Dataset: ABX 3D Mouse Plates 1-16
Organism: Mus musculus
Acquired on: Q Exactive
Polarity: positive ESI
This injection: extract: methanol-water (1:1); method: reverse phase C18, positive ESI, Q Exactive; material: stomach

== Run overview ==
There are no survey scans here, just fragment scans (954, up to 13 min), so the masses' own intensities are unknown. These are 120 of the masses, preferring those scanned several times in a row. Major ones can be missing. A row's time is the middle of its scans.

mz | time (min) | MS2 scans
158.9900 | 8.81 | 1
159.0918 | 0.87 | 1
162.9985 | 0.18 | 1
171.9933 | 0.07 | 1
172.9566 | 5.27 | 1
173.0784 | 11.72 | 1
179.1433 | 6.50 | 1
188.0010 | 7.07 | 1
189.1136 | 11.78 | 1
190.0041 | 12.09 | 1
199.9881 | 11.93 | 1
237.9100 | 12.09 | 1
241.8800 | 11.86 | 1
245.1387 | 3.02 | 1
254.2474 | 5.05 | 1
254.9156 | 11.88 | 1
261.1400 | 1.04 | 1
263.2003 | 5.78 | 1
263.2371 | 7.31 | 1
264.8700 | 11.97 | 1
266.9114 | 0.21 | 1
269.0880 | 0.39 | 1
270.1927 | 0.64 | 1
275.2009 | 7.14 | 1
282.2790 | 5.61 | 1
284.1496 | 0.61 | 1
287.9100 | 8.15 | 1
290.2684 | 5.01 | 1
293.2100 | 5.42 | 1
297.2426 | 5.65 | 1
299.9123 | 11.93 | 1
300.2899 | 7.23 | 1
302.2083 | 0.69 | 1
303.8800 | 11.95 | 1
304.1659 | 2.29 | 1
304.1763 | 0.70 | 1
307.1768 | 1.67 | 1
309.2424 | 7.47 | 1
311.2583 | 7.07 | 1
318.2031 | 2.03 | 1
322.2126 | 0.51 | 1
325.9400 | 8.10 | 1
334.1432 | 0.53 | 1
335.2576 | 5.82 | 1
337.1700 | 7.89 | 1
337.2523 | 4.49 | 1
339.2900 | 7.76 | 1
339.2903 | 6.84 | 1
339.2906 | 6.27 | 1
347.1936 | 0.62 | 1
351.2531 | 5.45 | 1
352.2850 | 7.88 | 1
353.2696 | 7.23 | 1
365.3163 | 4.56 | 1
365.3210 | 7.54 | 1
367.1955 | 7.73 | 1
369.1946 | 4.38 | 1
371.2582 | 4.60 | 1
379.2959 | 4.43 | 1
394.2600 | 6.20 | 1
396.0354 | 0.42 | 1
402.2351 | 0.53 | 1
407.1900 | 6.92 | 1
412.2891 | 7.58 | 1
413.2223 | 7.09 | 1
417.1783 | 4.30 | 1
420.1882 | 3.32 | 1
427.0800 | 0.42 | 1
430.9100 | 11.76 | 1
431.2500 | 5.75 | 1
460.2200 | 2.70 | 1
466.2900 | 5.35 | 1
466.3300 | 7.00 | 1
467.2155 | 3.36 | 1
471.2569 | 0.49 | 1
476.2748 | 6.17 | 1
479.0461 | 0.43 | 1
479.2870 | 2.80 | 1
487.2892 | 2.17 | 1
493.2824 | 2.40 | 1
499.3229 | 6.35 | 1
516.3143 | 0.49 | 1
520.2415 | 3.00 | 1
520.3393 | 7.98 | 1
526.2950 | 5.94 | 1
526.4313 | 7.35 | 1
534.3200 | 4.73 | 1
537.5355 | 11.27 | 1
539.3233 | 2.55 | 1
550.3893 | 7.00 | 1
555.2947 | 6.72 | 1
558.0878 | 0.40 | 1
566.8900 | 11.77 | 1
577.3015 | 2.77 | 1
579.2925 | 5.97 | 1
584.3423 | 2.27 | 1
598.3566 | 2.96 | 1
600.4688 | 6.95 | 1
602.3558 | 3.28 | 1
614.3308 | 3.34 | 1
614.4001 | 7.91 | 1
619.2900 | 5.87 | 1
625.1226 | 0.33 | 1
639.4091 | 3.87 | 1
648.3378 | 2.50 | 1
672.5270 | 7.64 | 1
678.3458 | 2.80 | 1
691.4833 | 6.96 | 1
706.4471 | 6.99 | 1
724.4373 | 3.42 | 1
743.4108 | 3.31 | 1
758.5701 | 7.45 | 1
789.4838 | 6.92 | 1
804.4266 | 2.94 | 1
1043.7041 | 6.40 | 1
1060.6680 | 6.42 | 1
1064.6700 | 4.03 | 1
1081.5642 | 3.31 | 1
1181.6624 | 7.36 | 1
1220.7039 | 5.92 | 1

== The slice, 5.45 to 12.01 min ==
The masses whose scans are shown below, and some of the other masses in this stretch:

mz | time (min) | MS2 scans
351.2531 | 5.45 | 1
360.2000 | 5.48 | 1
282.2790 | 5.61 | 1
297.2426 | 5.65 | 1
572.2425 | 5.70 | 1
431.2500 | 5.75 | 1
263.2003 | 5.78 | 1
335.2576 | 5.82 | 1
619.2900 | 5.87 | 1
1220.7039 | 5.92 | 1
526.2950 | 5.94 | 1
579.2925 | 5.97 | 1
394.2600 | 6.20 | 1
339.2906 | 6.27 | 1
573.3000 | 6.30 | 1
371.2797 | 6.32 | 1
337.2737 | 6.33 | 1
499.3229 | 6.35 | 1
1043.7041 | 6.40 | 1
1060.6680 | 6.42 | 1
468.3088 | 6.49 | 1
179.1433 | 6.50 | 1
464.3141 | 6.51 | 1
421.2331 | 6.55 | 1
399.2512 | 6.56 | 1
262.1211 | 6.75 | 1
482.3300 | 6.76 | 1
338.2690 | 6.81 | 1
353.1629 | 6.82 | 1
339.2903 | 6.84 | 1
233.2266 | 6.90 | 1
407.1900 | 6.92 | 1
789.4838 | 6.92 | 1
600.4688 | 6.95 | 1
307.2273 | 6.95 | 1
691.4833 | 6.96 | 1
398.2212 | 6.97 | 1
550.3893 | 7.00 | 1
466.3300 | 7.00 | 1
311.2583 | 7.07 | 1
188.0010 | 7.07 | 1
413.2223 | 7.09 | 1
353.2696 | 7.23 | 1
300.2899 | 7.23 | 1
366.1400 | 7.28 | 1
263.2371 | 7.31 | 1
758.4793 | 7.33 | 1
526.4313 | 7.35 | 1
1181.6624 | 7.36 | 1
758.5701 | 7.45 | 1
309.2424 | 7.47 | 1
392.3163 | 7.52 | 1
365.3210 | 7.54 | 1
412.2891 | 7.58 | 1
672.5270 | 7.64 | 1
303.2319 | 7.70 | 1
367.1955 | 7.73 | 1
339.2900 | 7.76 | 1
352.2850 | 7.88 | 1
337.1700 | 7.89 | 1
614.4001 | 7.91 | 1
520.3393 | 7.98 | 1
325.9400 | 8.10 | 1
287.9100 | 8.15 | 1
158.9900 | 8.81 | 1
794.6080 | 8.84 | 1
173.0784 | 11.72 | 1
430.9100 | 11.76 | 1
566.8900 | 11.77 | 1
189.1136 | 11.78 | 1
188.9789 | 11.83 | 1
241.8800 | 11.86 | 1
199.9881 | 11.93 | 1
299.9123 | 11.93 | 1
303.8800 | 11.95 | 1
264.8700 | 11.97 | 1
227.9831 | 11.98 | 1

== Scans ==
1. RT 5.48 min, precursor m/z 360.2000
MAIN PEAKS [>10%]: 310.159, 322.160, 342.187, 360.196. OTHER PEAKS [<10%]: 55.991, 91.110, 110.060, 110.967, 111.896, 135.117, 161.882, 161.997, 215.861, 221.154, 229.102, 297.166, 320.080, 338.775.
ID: By mass alone: 135.117 C10H15+, 110.060 C6H8NO+.

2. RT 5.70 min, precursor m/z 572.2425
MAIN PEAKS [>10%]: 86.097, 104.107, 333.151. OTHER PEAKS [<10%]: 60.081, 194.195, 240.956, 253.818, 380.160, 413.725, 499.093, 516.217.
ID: By mass alone: 104.107 C5H14NO+, 86.097 C5H12N+, 60.081 C3H10N+. Possible markers: 104.107 (choline), 86.097 (leucine or isoleucine immonium).

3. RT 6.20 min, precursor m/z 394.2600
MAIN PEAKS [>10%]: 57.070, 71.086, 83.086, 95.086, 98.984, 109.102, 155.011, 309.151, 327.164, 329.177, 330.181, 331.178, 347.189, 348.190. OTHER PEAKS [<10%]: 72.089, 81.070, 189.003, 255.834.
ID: By mass alone: 109.102 C8H13+, 95.086 C7H11+, 83.086 C6H11+, 81.070 C6H9+, 71.086 C5H11+, 57.070 C4H9+.

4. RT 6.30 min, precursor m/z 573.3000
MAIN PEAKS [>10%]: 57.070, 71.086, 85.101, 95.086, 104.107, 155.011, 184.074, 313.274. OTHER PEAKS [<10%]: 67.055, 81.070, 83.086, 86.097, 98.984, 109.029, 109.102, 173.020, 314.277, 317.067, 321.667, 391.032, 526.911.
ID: Tentatively the lipid LPI 16:0 (C25H49O12P, [M+H]+).
Peak assignments:
  313.274 = C19H37O3+
  155.011 = C3H8O5P+
  98.984 = H4O4P+
  95.086 = C7H11+
  85.101 = C6H13+
  83.086 = C6H11+
  81.070 = C6H9+
  71.086 = C5H11+
  57.070 = C4H9+

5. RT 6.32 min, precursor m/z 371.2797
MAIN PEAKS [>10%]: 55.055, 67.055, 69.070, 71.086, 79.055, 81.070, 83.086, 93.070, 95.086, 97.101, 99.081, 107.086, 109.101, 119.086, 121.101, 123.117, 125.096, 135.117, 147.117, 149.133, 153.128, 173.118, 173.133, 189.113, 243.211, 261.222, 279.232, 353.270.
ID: C21H39O5+; most likely C21H38O5 as [M+H]+. No structure assigned.
Peak assignments:
  353.270 = C21H37O4+ (loss of H2O)
  279.232 = C18H31O2+ (loss of C3H8O3)
  261.222 = C18H29O+
  243.211 = C18H27+
  189.113 = C9H17O4+ (loss of C12H22O)
  173.133 = C13H17+
  173.118 = C9H17O3+ (loss of C12H22O2)
  153.128 = C10H17O+
  149.133 = C11H17+
  147.117 = C11H15+
  135.117 = C10H15+
  125.096 = C8H13O+
  123.117 = C9H15+
  121.101 = C9H13+
  119.086 = C9H11+
  109.101 = C8H13+
  107.086 = C8H11+
  99.081 = C6H11O+
  97.101 = C7H13+
  95.086 = C7H11+
  93.070 = C7H9+
  83.086 = C6H11+
  81.070 = C6H9+
  79.055 = C6H7+
  71.086 = C5H11+
  69.070 = C5H9+
  67.055 = C5H7+
  55.055 = C4H7+

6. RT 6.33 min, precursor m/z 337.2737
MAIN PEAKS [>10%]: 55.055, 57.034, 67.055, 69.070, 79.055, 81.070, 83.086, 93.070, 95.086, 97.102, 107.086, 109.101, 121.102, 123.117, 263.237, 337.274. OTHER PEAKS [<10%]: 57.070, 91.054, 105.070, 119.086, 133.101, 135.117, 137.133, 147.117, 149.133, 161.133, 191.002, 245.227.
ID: Likely the lipid MG 18:2 (C21H38O4, [M+H-H2O]+).
Peak assignments:
  337.274 = precursor
  263.237 = C18H31O+ (loss of C3H6O2)
  245.227 = C18H29+ (loss of C3H8O3)
  161.133 = C12H17+ (loss of C9H20O3)
  149.133 = C11H17+ (loss of C10H20O3)
  147.117 = C11H15+ (loss of C10H22O3)
  137.133 = C10H17+
  135.117 = C10H15+
  133.101 = C10H13+
  123.117 = C9H15+
  121.102 = C9H13+
  119.086 = C9H11+
  109.101 = C8H13+
  107.086 = C8H11+
  105.070 = C8H9+
  97.102 = C7H13+
  95.086 = C7H11+
  93.070 = C7H9+
  91.054 = C7H7+
  83.086 = C6H11+
  81.070 = C6H9+
  79.055 = C6H7+
  69.070 = C5H9+
  67.055 = C5H7+
  57.070 = C4H9+
  57.034 = C3H5O+
  55.055 = C4H7+

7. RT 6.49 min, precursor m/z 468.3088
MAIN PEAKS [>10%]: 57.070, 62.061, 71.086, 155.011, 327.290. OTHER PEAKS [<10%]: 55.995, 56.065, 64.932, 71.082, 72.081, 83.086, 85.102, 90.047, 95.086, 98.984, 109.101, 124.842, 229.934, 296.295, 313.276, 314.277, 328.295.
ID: [M+H]+ of LPE 17:0, C22H46NO7P (rule-based lipid annotation). Branching and the place of the chain on the backbone are not determined.
Peak assignments:
  327.290 = C20H39O3+ (loss of C2H8NO4P)
  296.295 = C19H38NO+ (loss of C3H9O6P)
  155.011 = C3H8O5P+
  109.101 = C8H13+
  98.984 = H4O4P+
  95.086 = C7H11+
  85.102 = C6H13+
  83.086 = C6H11+
  72.081 = C4H10N+
  71.086 = C5H11+
  62.061 = C2H8NO+
  57.070 = C4H9+

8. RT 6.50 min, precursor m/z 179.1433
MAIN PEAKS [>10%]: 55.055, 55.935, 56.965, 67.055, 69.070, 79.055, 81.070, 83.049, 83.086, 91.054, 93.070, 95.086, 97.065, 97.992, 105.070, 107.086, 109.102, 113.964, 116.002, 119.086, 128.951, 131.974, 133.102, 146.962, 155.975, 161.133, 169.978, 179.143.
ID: Composition C12H19O+; not identified further.
Peak assignments:
  179.143 = precursor
  161.133 = C12H17+ (loss of H2O)
  133.102 = C10H13+ (loss of C2H6O)
  119.086 = C9H11+ (loss of C3H8O)
  109.102 = C8H13+ (loss of C4H6O)
  107.086 = C8H11+ (loss of C4H8O)
  105.070 = C8H9+ (loss of C4H10O)
  97.065 = C6H9O+ (loss of C6H10)
  95.086 = C7H11+ (loss of C5H8O)
  93.070 = C7H9+ (loss of C5H10O)
  91.054 = C7H7+ (loss of C5H12O)
  83.086 = C6H11+ (loss of C6H8O)
  83.049 = C5H7O+ (loss of C7H12)
  81.070 = C6H9+ (loss of C6H10O)
  79.055 = C6H7+ (loss of C6H12O)
  69.070 = C5H9+ (loss of C7H10O)
  67.055 = C5H7+ (loss of C7H12O)
  55.055 = C4H7+ (loss of C8H12O)

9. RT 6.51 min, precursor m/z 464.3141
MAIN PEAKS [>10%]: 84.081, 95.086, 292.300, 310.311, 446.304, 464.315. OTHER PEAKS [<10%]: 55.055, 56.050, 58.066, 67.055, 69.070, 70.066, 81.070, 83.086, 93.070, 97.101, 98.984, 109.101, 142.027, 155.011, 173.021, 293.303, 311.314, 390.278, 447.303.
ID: C23H47NO6P+; most likely C23H46NO6P as [M+H]+. No structure assigned.
Peak assignments:
  464.315 = precursor
  446.304 = C23H45NO5P+ (loss of H2O)
  390.278 = C20H41NO4P+ (loss of C3H6O2)
  310.311 = C20H40NO+ (loss of C3H7O5P)
  292.300 = C20H38N+ (loss of C3H9O6P)
  173.021 = C3H10O6P+
  155.011 = C3H8O5P+
  109.101 = C8H13+
  98.984 = H4O4P+
  97.101 = C7H13+
  95.086 = C7H11+
  84.081 = C5H10N+
  83.086 = C6H11+
  81.070 = C6H9+
  70.066 = C4H8N+
  69.070 = C5H9+
  67.055 = C5H7+
Ranked candidates for C23H46NO6P [M+H]+:
  CCCCCC=CCC=CCCCCCCCCNCCOP(=O)(O)OCC(O)CO (in silico): 0.13
  something else: 0.87

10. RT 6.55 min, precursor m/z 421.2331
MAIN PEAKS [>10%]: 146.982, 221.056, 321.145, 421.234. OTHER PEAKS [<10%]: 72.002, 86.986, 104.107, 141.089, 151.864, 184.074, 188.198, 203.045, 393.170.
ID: C18H39NaO7P+; most likely C18H39O7P as [M+Na]+. No structure assigned. Class: Organic phosphoric acids and derivatives.
Peak assignments:
  421.234 = precursor
  321.145 = C12H27NaO6P+ (loss of C6H12O)
  221.056 = C6H15NaO5P+
  203.045 = C6H13NaO4P+
  146.982 = C2H5NaO4P+
Ranked candidates for C18H39O7P [M+Na]+:
  Tri(butoxyethyl)phosphate, CCCCOCCOP(=O)(OCCOCCCC)OCCOCCCC: 0.17
  something else: 0.83

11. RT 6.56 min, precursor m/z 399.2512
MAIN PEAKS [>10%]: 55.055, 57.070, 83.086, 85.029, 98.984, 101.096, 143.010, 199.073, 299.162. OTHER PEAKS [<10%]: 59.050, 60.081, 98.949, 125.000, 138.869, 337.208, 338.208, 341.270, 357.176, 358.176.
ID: Elutes with scan 10, and together they fit one molecule, C18H39O7P, as [M+Na]+ there and [M+H]+ here. [M+H]+ of C18H39O7P: Tri(butoxyethyl)phosphate, CCCCOCCOP(=O)(OCCOCCCC)OCCOCCCC. Class: Organic phosphoric acids and derivatives.
Peak assignments:
  299.162 = C12H28O6P+ from *OP(=O)(OCCOCCCC)OCCOCCCC
  199.073 = C6H16O5P+
  143.010 = C2H8O5P+
  125.000 = C2H6O4P+
  101.096 = C6H13O+ from *CCOCCCC
  98.984 = H4O4P+
  85.029 = C4H5O2+
  83.086 = C6H11+
  59.050 = C3H7O+
  57.070 = C4H9+ from *CCCC
  55.055 = C4H7+
Ranked candidates for C18H39O7P [M+H]+:
  Tri(butoxyethyl)phosphate, CCCCOCCOP(=O)(OCCOCCCC)OCCOCCCC: 0.94
  something else: 0.06

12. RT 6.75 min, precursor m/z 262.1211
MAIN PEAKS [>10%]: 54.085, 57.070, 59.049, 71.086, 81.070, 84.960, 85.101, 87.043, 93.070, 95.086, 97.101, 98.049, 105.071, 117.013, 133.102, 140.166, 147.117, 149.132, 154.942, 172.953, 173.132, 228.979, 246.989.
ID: By mass alone: 149.132 C11H17+, 147.117 C11H15+, 133.102 C10H13+, 105.071 C8H9+, 97.101 C7H13+, 95.086 C7H11+, 93.070 C7H9+, 87.043 C4H7O2+, 85.101 C6H13+, 81.070 C6H9+, 71.086 C5H11+, 59.049 C3H7O+, 57.070 C4H9+.

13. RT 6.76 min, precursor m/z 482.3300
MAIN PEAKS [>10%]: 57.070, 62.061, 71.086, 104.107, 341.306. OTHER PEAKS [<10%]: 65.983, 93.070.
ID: Ion formula probably C27H48NO4S+. This spectrum alone may not be enough to confirm it.
Peak assignments:
  341.306 = C21H41O3+ (loss of C6H7NOS)
  104.107 = C5H14NO+
  93.070 = C7H9+
  71.086 = C5H11+
  62.061 = C2H8NO+
  57.070 = C4H9+
Ranked candidates for C27H47NO4S [M+H]+:
  CC(CCC(=O)NCCS(C)=O)C1CCC2C3C(O)CC4CC(O)CCC4(C)C3CCC12C: 0.12
  CC(CCC(=O)NCCS(C)=O)C1CCC2C3CCC4CC(O)CCC4(C)C3CC(O)C12C: 0.08
  something else: 0.80

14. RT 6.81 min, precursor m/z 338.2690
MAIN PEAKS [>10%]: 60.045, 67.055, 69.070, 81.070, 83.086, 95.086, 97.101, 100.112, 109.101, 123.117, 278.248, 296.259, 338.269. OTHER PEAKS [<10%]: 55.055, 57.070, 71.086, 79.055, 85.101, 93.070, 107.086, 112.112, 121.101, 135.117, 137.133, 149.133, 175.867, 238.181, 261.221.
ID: Composition C20H36NO3+; not identified further.
Peak assignments:
  338.269 = precursor
  296.259 = C18H34NO2+ (loss of C2H2O)
  278.248 = C18H32NO+ (loss of C2H4O2)
  261.221 = C18H29O+ (loss of C2H7NO2)
  238.181 = C14H24NO2+ (loss of C6H12O)
  149.133 = C11H17+ (loss of C9H19NO3)
  137.133 = C10H17+
  135.117 = C10H15+
  123.117 = C9H15+
  121.101 = C9H13+
  112.112 = C7H14N+
  109.101 = C8H13+
  107.086 = C8H11+
  100.112 = C6H14N+
  97.101 = C7H13+
  95.086 = C7H11+
  93.070 = C7H9+
  85.101 = C6H13+
  83.086 = C6H11+
  81.070 = C6H9+
  79.055 = C6H7+
  71.086 = C5H11+
  69.070 = C5H9+
  67.055 = C5H7+
  60.045 = C2H6NO+
  57.070 = C4H9+
  55.055 = C4H7+

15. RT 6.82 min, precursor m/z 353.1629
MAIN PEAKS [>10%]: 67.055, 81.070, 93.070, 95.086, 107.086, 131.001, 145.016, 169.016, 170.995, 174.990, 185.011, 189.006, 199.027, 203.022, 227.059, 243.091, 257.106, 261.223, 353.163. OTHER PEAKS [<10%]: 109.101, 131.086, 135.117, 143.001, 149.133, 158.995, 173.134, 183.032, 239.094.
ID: By mass alone: 149.133 C11H17+, 135.117 C10H15+, 131.086 C10H11+, 109.101 C8H13+, 107.086 C8H11+, 95.086 C7H11+, 93.070 C7H9+, 81.070 C6H9+, 67.055 C5H7+. Tentative formulas, best first: C17H26N2O4P+ 0.19.

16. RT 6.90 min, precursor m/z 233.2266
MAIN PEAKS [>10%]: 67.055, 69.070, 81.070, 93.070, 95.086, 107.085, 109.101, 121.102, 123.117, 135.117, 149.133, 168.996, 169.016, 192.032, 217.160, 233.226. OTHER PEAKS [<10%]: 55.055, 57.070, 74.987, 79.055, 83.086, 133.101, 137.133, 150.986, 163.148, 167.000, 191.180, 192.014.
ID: Composition C17H29+; not identified further.
Peak assignments:
  233.226 = precursor
  191.180 = C14H23+ (loss of C3H6)
  163.148 = C12H19+ (loss of C5H10)
  149.133 = C11H17+ (loss of C6H12)
  137.133 = C10H17+ (loss of C7H12)
  135.117 = C10H15+ (loss of C7H14)
  133.101 = C10H13+ (loss of C7H16)
  123.117 = C9H15+ (loss of C8H14)
  121.102 = C9H13+ (loss of C8H16)
  109.101 = C8H13+ (loss of C9H16)
  107.085 = C8H11+ (loss of C9H18)
  95.086 = C7H11+ (loss of C10H18)
  93.070 = C7H9+ (loss of C10H20)
  83.086 = C6H11+ (loss of C11H18)
  81.070 = C6H9+ (loss of C11H20)
  79.055 = C6H7+ (loss of C11H22)
  69.070 = C5H9+ (loss of C12H20)
  67.055 = C5H7+ (loss of C12H22)
  57.070 = C4H9+ (loss of C13H20)
  55.055 = C4H7+ (loss of C13H22)
Ranked candidates for C17H30O [M+H-H2O]+:
  heptadeca-7,9,12-trien-6-ol, CCCCC=CCC=CC=CC(O)CCCCC: 0.07
  C=CCCCCCC(O)C=CC=CCCCCC (in silico): 0.04
  something else: 0.89

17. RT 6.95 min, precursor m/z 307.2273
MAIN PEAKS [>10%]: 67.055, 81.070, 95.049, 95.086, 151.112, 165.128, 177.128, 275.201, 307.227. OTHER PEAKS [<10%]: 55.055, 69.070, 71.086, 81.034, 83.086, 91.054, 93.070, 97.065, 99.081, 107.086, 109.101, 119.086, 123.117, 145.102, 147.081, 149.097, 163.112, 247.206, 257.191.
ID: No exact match. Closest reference: FA 18:3;O2 ([M+H-H2O]+ 293.2111), shifted by +14.0157 (+CH2). (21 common, 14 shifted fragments) Ion formula C19H31O3+. The formula is firmer than the structure.
Peak assignments:
  307.227 = precursor
  275.201 = C18H27O2+ (loss of CH4O)
  177.128 = C12H17O+ (loss of C7H14O2)
  165.128 = C11H17O+ (loss of C8H14O2)
  163.112 = C11H15O+ (loss of C8H16O2)
  151.112 = C10H15O+ (loss of C9H16O2)
  149.097 = C10H13O+ (loss of C9H18O2)
  147.081 = C10H11O+ (loss of C9H20O2)
  145.102 = C11H13+ (loss of C8H18O3)
  123.117 = C9H15+ (loss of C10H16O3)
  119.086 = C9H11+ (loss of C10H20O3)
  109.101 = C8H13+ (loss of C11H18O3)
  107.086 = C8H11+
  99.081 = C6H11O+
  97.065 = C6H9O+
  95.086 = C7H11+
  95.049 = C6H7O+
  93.070 = C7H9+
  91.054 = C7H7+
  83.086 = C6H11+
  81.070 = C6H9+
  81.034 = C5H5O+
  71.086 = C5H11+
  69.070 = C5H9+
  67.055 = C5H7+
  55.055 = C4H7+

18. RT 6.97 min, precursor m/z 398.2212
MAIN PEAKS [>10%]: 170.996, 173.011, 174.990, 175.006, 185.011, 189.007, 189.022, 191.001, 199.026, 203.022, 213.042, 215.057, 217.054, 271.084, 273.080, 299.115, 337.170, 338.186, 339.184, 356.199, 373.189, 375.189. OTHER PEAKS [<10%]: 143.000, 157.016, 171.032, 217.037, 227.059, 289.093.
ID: Tentative formulas, best first: C17H36NO7S+ 0.21.

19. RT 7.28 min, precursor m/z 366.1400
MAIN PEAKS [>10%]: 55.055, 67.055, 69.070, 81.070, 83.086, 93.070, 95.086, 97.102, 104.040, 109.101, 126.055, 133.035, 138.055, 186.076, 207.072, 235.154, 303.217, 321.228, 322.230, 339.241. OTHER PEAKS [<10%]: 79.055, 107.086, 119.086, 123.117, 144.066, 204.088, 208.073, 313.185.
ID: C14H24NO10+; most likely C14H25NO11 as [M+H-H2O]+. No structure assigned. This scan alone may not settle the call.
Peak assignments:
  235.154 = C11H23O5+ (loss of C3HNO5)
  204.088 = C8H14NO5+ (loss of C6H10O5)
  186.076 = C8H12NO4+ (loss of C6H12O6)
  144.066 = C6H10NO3+
  138.055 = C7H8NO2+
  126.055 = C6H8NO2+
  123.117 = C9H15+
  119.086 = C9H11+
  109.101 = C8H13+
  107.086 = C8H11+
  97.102 = C7H13+
  95.086 = C7H11+
  93.070 = C7H9+
  83.086 = C6H11+
  81.070 = C6H9+
  79.055 = C6H7+
  69.070 = C5H9+
  67.055 = C5H7+
  55.055 = C4H7+
Ranked candidates for C14H25NO11 [M+H-H2O]+:
  Glycan Lacto-N-biose, CC(=O)NC1C(O)OC(CO)C(O)C1OC1OC(CO)C(O)C(O)C1O: 0.14
  CC(=O)NC1C(O)C(O)OC(CO)C1OC1OC(CO)C(O)C(O)C1O (in silico): 0.12
  Gal.beta.1-4GlcNAc, CC(=O)NC1C(O)OC(CO)C(OC2OC(CO)C(O)C(O)C2O)C1O: 0.06
  CC(=O)NC1C(O)C(CO)OC(OC2C(CO)OC(O)C(O)C2O)C1O: 0.04
  something else: 0.64

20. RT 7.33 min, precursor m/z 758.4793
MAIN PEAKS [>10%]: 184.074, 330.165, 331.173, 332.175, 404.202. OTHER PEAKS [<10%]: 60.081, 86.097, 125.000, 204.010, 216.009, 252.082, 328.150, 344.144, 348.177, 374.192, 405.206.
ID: Formula only (level 4): ion C43H69NO8P+; adduct uncertain.
Peak assignments:
  404.202 = C29H26NO+
  374.192 = C28H24N+
  252.082 = C19H10N+
  184.074 = C5H15NO4P+
  125.000 = C2H6O4P+
  86.097 = C5H12N+

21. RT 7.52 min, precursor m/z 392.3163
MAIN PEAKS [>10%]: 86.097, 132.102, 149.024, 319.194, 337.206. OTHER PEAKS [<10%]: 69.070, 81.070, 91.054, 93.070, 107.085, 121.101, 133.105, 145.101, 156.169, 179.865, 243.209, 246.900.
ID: Tentatively the lipid FA 18:3 amide of leucine (C24H41NO3, [M+H]+).
Peak assignments:
  149.024 = C8H5O3+
  145.101 = C11H13+
  132.102 = C6H14NO2+
  121.101 = C9H13+
  107.085 = C8H11+
  93.070 = C7H9+
  91.054 = C7H7+
  86.097 = C5H12N+
  81.070 = C6H9+
  69.070 = C5H9+

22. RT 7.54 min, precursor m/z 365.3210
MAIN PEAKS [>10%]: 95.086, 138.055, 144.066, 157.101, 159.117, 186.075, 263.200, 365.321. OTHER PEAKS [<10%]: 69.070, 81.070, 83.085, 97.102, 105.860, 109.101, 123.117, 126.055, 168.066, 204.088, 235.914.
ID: Composition C27H41+; not identified further. This ion alone may not settle the call.
Peak assignments:
  365.321 = precursor
  159.117 = C12H15+
  157.101 = C12H13+
  123.117 = C9H15+
  109.101 = C8H13+
  97.102 = C7H13+
  95.086 = C7H11+
  83.085 = C6H11+
  81.070 = C6H9+
  69.070 = C5H9+

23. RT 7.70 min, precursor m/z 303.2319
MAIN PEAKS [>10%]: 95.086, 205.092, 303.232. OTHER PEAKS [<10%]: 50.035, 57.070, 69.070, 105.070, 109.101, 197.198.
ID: Composition C20H31O2+; not identified further.
Peak assignments:
  303.232 = precursor
  109.101 = C8H13+ (loss of C12H18O2)
  105.070 = C8H9+ (loss of C12H22O2)
  95.086 = C7H11+
  69.070 = C5H9+
  57.070 = C4H9+

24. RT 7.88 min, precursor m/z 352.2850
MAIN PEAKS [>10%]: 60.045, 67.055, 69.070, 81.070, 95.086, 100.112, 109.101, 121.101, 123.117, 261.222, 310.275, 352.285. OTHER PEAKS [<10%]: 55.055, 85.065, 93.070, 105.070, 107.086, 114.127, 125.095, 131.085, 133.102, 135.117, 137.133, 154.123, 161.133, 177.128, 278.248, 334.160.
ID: Composition C21H38NO3+; not identified further.
Peak assignments:
  352.285 = precursor
  310.275 = C19H36NO2+ (loss of C2H2O)
  278.248 = C18H32NO+ (loss of C3H6O2)
  261.222 = C18H29O+ (loss of C3H9NO2)
  177.128 = C12H17O+ (loss of C9H21NO2)
  161.133 = C12H17+ (loss of C9H21NO3)
  154.123 = C9H16NO+ (loss of C12H22O2)
  137.133 = C10H17+
  135.117 = C10H15+
  133.102 = C10H13+
  131.085 = C10H11+
  125.095 = C8H13O+
  123.117 = C9H15+
  121.101 = C9H13+
  114.127 = C7H16N+
  109.101 = C8H13+
  107.086 = C8H11+
  105.070 = C8H9+
  100.112 = C6H14N+
  95.086 = C7H11+
  93.070 = C7H9+
  85.065 = C5H9O+
  81.070 = C6H9+
  69.070 = C5H9+
  67.055 = C5H7+
  60.045 = C2H6NO+
  55.055 = C4H7+

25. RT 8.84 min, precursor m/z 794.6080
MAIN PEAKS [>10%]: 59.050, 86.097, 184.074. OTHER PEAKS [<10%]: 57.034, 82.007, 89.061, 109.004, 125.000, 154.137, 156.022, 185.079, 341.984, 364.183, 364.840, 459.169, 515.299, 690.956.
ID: [M+H]+ of PC O-38:5, C46H84NO7P (rule-based lipid annotation). Only the total of carbons and double bonds is known.
Peak assignments:
  184.074 = C5H15NO4P+
  125.000 = C2H6O4P+
  86.097 = C5H12N+
  59.050 = C3H7O+

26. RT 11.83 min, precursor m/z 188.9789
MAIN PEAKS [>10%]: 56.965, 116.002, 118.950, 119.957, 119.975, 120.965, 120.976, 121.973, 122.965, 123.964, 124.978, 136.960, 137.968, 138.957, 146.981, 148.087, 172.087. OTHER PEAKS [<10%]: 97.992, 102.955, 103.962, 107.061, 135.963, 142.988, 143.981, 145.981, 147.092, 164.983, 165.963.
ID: Reads as inorganic or metal-containing ion.

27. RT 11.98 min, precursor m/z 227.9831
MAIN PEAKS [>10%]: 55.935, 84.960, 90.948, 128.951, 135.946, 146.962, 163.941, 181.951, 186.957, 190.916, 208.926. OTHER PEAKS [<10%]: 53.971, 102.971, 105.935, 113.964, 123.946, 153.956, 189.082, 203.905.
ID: Reads as inorganic or metal-containing ion.

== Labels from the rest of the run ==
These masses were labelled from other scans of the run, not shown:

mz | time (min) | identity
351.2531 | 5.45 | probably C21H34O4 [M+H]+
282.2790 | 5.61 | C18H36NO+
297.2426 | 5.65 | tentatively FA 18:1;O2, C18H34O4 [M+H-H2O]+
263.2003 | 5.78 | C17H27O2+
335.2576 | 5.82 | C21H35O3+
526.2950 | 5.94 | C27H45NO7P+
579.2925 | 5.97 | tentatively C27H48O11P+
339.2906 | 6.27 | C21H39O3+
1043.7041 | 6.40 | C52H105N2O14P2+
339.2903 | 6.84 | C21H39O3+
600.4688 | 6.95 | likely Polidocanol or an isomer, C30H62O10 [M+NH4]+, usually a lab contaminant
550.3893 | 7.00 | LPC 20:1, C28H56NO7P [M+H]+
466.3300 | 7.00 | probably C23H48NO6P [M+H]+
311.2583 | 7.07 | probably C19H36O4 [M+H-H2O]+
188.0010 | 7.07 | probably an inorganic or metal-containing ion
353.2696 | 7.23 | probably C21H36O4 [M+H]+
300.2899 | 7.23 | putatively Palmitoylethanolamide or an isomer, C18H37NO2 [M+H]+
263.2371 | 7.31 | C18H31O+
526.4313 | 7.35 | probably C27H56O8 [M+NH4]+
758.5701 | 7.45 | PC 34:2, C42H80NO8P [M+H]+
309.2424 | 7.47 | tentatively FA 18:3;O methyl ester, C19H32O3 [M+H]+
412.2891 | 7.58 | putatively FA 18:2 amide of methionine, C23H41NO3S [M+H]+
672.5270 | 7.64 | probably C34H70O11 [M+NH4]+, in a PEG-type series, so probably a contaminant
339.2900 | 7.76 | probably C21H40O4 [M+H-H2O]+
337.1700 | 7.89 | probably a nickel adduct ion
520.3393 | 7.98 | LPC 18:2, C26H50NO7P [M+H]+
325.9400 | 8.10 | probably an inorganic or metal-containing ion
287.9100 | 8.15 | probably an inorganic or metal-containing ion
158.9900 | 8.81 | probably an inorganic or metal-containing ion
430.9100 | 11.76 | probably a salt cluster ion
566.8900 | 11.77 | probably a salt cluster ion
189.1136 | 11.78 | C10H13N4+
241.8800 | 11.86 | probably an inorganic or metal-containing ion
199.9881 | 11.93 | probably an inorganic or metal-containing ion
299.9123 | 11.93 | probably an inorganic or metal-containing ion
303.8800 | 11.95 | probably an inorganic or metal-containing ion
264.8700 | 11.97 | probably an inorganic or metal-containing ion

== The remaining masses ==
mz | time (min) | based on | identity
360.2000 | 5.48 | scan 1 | unassigned
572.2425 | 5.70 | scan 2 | unassigned
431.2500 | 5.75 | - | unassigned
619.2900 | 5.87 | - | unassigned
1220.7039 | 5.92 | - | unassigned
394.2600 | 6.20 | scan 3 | unassigned
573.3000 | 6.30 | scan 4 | tentatively LPI 16:0, C25H49O12P [M+H]+
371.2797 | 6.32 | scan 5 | probably C21H38O5 [M+H]+
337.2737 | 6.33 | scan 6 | likely MG 18:2, C21H38O4 [M+H-H2O]+
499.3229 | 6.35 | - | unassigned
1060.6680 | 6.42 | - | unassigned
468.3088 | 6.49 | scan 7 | LPE 17:0, C22H46NO7P [M+H]+
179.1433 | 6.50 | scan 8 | C12H19O+
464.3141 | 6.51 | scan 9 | probably C23H46NO6P [M+H]+
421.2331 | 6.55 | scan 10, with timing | probably [M+Na]+ of the molecule that gives 399.2512 (Tri(butoxyethyl)phosphate), usually a lab contaminant
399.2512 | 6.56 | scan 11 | Tri(butoxyethyl)phosphate, C18H39O7P [M+H]+, usually a lab contaminant
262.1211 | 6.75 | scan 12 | unassigned
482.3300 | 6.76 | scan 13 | tentatively C27H48NO4S+
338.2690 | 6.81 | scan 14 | C20H36NO3+
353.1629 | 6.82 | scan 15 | unassigned
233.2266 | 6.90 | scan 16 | C17H29+
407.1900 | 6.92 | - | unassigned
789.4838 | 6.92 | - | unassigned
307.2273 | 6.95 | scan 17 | C19H31O3+
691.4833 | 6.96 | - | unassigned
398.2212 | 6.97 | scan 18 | unassigned
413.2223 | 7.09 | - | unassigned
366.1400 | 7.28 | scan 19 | probably C14H25NO11 [M+H-H2O]+
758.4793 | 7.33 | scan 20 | C43H69NO8P+
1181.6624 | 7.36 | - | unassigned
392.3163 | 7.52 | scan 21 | tentatively FA 18:3 amide of leucine, C24H41NO3 [M+H]+
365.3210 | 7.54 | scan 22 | probably C27H41+
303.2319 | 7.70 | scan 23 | C20H31O2+
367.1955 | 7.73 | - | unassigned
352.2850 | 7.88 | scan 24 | C21H38NO3+
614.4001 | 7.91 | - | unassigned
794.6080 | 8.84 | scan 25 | PC O-38:5, C46H84NO7P [M+H]+
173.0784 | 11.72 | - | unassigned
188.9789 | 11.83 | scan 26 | probably an inorganic or metal-containing ion
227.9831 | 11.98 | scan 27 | probably an inorganic or metal-containing ion

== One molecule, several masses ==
- At 6.56 min, 2 masses probably come from one molecule, Tri(butoxyethyl)phosphate (C18H39O7P), usually a lab contaminant: 399.2512 [M+H]+ and 421.2331 [M+Na]+.